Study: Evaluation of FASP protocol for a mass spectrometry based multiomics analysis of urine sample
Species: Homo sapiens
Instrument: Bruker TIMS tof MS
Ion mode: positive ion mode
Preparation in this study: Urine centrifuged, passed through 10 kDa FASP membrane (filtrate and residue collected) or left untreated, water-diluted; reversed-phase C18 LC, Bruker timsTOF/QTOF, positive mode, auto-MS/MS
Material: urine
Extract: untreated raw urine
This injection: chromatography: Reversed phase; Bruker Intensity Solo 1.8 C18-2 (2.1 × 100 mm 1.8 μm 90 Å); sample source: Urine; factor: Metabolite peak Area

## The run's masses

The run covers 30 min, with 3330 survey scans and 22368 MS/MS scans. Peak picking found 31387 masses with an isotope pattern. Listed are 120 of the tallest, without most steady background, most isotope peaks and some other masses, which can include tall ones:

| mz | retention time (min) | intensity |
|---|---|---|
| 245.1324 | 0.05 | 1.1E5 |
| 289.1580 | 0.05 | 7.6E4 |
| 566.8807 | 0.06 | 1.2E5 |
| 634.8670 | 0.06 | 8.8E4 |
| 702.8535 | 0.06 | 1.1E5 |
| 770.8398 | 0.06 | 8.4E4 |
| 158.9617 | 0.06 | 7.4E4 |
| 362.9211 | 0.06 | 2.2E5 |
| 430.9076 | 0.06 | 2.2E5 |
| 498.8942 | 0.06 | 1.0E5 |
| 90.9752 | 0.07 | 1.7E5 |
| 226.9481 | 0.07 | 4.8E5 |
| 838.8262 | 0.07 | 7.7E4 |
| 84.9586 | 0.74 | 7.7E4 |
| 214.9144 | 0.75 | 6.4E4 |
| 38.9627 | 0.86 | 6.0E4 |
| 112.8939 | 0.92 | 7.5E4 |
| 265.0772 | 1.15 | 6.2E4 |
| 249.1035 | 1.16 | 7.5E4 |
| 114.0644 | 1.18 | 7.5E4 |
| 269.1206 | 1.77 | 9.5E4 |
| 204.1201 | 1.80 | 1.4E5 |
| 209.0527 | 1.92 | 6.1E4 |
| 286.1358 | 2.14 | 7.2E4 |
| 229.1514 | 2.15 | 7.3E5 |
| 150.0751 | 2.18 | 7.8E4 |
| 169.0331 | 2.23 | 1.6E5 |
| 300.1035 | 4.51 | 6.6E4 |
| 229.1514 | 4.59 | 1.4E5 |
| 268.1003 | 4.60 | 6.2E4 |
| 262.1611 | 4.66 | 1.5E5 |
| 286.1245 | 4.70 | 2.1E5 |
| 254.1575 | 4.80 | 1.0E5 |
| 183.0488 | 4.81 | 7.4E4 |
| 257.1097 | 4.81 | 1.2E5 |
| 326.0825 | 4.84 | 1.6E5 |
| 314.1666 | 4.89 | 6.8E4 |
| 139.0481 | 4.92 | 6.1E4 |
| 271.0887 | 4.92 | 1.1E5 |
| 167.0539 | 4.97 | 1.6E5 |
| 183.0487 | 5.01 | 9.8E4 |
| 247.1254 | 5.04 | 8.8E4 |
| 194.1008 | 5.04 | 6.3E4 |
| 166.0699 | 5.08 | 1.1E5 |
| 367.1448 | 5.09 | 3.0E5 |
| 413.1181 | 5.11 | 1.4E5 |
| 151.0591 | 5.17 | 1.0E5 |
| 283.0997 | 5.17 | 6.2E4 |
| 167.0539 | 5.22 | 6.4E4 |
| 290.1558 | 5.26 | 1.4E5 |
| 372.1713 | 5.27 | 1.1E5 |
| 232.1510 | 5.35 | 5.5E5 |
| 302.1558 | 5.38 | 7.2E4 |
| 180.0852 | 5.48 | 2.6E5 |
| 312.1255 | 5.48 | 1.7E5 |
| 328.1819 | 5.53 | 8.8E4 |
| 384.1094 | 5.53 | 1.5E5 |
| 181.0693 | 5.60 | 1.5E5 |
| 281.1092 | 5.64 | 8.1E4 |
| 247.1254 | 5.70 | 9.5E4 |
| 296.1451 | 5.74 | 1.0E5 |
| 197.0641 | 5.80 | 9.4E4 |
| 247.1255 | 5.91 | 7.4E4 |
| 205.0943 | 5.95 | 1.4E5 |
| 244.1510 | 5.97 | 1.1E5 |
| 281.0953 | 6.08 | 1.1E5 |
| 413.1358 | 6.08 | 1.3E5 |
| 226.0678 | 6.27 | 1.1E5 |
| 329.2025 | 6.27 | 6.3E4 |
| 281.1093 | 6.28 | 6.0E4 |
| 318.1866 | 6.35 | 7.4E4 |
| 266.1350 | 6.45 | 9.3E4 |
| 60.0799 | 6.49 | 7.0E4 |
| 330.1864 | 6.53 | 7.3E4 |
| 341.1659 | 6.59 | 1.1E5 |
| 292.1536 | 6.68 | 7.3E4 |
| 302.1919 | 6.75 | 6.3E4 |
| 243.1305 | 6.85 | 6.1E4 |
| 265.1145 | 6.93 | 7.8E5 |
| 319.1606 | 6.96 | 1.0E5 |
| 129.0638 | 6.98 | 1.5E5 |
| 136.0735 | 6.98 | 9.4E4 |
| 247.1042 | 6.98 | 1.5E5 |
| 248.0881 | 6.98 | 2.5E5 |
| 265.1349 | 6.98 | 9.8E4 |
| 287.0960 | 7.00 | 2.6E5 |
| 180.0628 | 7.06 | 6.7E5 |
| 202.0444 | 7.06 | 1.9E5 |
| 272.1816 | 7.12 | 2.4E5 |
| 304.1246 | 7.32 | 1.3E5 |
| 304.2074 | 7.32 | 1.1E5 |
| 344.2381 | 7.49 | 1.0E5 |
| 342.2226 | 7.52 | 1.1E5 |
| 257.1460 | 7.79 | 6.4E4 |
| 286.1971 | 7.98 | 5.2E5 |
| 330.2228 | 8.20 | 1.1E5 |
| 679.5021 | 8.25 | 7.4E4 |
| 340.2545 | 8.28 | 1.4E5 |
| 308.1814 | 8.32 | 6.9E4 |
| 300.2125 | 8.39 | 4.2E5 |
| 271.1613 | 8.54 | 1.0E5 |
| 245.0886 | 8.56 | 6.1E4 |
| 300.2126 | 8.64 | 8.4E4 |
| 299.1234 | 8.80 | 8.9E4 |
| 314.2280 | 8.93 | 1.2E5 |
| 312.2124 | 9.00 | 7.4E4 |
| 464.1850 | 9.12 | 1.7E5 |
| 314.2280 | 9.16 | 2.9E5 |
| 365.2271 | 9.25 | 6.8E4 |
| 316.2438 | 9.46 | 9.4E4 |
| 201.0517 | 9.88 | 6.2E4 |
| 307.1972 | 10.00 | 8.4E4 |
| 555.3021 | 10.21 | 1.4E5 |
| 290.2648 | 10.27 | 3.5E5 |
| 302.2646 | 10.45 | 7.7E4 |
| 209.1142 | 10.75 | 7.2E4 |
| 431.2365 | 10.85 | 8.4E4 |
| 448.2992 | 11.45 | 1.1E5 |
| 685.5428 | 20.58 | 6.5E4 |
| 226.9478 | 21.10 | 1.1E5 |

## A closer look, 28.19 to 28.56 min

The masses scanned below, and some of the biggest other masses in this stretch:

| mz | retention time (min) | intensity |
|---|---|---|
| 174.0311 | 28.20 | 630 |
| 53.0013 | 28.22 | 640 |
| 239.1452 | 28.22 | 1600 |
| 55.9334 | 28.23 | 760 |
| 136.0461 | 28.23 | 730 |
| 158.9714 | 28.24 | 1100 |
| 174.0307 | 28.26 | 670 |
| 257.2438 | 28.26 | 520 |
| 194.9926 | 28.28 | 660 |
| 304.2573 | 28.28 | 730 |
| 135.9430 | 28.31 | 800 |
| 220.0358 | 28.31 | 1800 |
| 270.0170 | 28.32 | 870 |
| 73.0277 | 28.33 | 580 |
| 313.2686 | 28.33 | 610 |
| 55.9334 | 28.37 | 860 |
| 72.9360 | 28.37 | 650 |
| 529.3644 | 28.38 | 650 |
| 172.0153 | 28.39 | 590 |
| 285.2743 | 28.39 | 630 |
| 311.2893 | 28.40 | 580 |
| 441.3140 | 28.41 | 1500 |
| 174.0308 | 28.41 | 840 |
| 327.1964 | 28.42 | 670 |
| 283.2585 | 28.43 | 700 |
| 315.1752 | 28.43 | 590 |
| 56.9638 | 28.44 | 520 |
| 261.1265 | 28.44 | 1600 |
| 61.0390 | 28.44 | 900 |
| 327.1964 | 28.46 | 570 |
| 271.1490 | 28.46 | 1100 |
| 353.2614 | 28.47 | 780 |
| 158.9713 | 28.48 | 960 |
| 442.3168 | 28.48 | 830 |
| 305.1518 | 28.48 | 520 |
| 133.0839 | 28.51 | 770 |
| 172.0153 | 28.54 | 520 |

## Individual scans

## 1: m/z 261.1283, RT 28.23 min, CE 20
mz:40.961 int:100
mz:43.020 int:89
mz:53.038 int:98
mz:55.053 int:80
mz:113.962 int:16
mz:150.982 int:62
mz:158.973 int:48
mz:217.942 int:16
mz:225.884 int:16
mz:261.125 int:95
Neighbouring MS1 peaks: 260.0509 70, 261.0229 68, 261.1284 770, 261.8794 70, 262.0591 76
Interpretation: By mass alone: 55.053 C4H7+, 43.020 C2H3O+.

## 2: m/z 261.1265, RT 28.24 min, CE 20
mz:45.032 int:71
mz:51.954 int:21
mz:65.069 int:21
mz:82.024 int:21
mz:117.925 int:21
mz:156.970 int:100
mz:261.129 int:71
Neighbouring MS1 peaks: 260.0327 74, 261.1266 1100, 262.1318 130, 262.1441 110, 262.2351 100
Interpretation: The ion is C10H22NaO6+. Another ion of the same compound would help confirm this.

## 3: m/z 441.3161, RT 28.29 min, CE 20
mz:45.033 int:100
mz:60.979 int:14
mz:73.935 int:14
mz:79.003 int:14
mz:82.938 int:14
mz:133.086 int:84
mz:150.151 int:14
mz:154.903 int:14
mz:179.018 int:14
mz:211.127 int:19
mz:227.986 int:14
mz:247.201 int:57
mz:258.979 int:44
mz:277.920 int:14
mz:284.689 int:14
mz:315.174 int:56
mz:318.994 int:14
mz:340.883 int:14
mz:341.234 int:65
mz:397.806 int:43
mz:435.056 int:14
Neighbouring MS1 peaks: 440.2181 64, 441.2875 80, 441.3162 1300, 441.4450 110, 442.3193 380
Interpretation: Tentative composition C25H45O6+. A better scan would help confirm this. Some main peaks are unassigned, so the spectrum may be mixed.

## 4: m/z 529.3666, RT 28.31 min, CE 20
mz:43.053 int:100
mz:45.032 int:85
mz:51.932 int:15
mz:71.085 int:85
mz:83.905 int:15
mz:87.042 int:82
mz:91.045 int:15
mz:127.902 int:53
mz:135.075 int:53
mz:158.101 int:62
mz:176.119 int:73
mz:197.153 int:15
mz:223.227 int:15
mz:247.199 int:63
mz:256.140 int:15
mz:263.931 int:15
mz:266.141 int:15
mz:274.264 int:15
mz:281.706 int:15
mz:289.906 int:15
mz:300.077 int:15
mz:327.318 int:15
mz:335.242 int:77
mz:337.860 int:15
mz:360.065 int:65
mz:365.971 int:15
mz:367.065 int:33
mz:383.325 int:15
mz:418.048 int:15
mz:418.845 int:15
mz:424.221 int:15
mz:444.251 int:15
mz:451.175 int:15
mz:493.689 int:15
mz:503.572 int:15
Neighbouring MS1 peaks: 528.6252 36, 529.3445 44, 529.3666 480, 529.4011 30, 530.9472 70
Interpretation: By mass alone: 87.042 C4H7O2+, 71.085 C5H11+, 45.032 C2H5O+, 43.053 C3H7+.

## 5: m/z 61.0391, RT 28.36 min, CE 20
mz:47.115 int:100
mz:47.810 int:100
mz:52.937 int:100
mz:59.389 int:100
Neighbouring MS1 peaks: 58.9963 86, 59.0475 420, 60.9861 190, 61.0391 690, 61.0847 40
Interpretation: Tentative composition CH5N2O+. A better scan would help confirm this.

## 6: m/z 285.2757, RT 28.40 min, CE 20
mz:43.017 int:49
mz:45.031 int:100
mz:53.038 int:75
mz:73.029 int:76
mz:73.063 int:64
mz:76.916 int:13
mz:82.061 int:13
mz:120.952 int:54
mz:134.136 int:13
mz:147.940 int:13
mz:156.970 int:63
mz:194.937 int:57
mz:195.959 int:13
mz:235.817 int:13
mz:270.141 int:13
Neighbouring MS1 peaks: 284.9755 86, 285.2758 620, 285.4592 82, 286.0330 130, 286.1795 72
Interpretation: By mass alone: 73.029 C3H5O2+, 43.017 C2H3O+.

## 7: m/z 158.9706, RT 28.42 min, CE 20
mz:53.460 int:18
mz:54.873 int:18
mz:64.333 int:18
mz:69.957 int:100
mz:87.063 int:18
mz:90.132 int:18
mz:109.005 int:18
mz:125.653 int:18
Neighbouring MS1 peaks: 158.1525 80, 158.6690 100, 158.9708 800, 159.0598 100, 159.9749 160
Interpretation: Likely inorganic or metal-containing ion. A better scan would help confirm this. (p = 0.78)

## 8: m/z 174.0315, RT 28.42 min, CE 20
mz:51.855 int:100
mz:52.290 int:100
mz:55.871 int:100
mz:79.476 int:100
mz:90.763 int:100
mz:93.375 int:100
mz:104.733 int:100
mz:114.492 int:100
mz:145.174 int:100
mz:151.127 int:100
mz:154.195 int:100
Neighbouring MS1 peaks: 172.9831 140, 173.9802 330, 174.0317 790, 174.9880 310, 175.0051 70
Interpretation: Tentative composition C5H8N3O2S+. Some main peaks are unassigned, so the spectrum may be mixed.

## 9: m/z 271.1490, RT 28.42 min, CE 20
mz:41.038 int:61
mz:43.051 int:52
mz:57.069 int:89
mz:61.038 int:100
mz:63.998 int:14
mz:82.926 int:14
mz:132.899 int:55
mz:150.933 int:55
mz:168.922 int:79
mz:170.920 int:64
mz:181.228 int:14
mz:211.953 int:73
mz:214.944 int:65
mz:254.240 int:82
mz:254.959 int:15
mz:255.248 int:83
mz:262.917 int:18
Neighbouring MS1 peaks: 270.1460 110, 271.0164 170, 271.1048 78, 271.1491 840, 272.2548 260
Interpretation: By mass alone: 57.069 C4H9+, 41.038 C3H5+.

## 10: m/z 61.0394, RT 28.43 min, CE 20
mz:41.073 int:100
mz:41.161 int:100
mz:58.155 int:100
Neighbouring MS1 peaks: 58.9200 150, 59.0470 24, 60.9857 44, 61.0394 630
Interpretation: Tentative composition CH5N2O+. A better scan would help confirm this. Some main peaks are unassigned, so the spectrum may be mixed.

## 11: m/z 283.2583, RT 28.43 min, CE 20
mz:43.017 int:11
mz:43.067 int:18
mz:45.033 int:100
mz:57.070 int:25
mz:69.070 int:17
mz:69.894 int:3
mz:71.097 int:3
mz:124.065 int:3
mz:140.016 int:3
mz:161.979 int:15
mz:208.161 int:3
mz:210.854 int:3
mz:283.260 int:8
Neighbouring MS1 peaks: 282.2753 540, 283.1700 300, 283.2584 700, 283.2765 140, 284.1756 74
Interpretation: By mass alone: 69.070 C5H9+, 57.070 C4H9+, 45.033 C2H5O+, 43.017 C2H3O+. Formula candidates: C18H35O2+, score 0.13.

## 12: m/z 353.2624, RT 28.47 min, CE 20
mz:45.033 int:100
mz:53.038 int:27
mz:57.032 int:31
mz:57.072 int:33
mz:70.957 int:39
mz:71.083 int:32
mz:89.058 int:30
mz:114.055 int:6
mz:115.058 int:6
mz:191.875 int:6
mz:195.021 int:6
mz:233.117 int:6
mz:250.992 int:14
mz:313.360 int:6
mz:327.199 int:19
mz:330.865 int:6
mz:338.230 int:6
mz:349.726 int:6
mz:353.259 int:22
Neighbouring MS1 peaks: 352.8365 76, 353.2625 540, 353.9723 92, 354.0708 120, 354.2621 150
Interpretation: By mass alone: 114.055 C5H8NO2+, 89.058 C4H9O2+, 71.083 C5H11+, 57.032 C3H5O+, 45.033 C2H5O+. Possible markers: 89.058 (polyethylene glycol unit).

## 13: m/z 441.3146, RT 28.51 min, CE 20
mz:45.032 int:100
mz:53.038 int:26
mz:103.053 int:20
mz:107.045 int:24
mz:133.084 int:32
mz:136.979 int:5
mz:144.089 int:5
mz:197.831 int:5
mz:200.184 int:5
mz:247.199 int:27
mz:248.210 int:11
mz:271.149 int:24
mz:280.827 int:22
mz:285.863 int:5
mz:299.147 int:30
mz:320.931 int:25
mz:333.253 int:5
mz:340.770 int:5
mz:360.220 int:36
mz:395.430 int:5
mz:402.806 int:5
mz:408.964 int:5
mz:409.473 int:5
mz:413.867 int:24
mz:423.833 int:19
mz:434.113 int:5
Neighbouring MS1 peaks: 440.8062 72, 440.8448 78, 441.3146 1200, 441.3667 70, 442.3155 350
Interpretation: Tentatively CCCCCCCCCc1ccc(OCCOCCOCCOCCOCCO)cc1 (C25H44O6, [M+H]+). A better scan would help confirm this. (p = 0.66).
Possible structures for C25H44O6 [M+H]+ (probability):
  CCCCCCCCCc1ccc(OCCOCCOCCOCCOCCO)cc1 0.66
  not listed 0.34
Peak assignments:
  m/z 299.147 C15H23O6+
  m/z 103.053 C8H7+
  m/z 53.038 C4H5+
  m/z 45.032 C2H5O+

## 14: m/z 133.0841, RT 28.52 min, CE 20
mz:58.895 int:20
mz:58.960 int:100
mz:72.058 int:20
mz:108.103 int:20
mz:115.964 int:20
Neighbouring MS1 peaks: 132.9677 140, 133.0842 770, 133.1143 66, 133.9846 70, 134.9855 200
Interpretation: Tentative composition C6H13O3+. A better scan would help confirm this. Some main peaks are unassigned, so the spectrum may be mixed.

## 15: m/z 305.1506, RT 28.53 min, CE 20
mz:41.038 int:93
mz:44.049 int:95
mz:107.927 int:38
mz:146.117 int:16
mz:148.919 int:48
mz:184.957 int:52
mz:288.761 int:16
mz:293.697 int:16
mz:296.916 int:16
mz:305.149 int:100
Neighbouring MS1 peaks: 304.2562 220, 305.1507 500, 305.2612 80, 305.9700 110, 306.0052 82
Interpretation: By mass alone: 44.049 C2H6N+, 41.038 C3H5+.

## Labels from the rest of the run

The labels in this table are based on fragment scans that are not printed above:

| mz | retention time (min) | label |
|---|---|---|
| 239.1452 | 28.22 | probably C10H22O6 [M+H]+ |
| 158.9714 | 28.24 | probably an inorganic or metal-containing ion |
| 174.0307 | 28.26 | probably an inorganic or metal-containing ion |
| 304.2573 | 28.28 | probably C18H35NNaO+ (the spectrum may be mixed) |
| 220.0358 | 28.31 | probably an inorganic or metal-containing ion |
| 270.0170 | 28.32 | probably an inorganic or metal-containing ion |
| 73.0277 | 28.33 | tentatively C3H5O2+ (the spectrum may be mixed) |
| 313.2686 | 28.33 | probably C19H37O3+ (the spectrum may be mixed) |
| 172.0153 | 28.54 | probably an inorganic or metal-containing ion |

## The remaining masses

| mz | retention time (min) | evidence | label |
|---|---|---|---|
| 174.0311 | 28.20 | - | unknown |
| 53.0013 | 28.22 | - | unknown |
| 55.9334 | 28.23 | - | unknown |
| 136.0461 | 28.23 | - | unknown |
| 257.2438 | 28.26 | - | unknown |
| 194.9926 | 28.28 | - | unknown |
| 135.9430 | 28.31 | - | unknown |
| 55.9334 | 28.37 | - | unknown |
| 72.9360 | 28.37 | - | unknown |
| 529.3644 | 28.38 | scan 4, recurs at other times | unknown (perhaps background, or a peak's tail) |
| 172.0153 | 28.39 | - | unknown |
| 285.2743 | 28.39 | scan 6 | unknown |
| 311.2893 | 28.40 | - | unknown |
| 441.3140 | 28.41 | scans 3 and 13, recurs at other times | tentatively CCCCCCCCCc1ccc(OCCOCCOCCOCCOCCO)cc1, C25H44O6 [M+H]+, usually a lab contaminant (perhaps background, or a peak's tail) |
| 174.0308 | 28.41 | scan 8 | tentatively C5H8N3O2S+ (the spectrum may be mixed) |
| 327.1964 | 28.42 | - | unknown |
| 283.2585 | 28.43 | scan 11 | unknown |
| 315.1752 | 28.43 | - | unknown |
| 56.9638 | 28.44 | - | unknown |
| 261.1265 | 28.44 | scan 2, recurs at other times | probably C10H22NaO6+ (perhaps background, or a peak's tail) |
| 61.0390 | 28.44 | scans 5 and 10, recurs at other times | tentatively CH5N2O+ (perhaps background, or a peak's tail) |
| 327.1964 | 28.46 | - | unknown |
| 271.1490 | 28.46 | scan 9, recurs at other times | unknown (perhaps background, or a peak's tail) |
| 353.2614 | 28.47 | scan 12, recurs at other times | unknown (perhaps background, or a peak's tail) |
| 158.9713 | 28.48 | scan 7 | probably an inorganic or metal-containing ion |
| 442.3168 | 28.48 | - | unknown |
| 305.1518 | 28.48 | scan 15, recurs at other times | unknown (perhaps background, or a peak's tail) |
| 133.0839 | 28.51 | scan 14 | tentatively C6H13O3+ (the spectrum may be mixed) |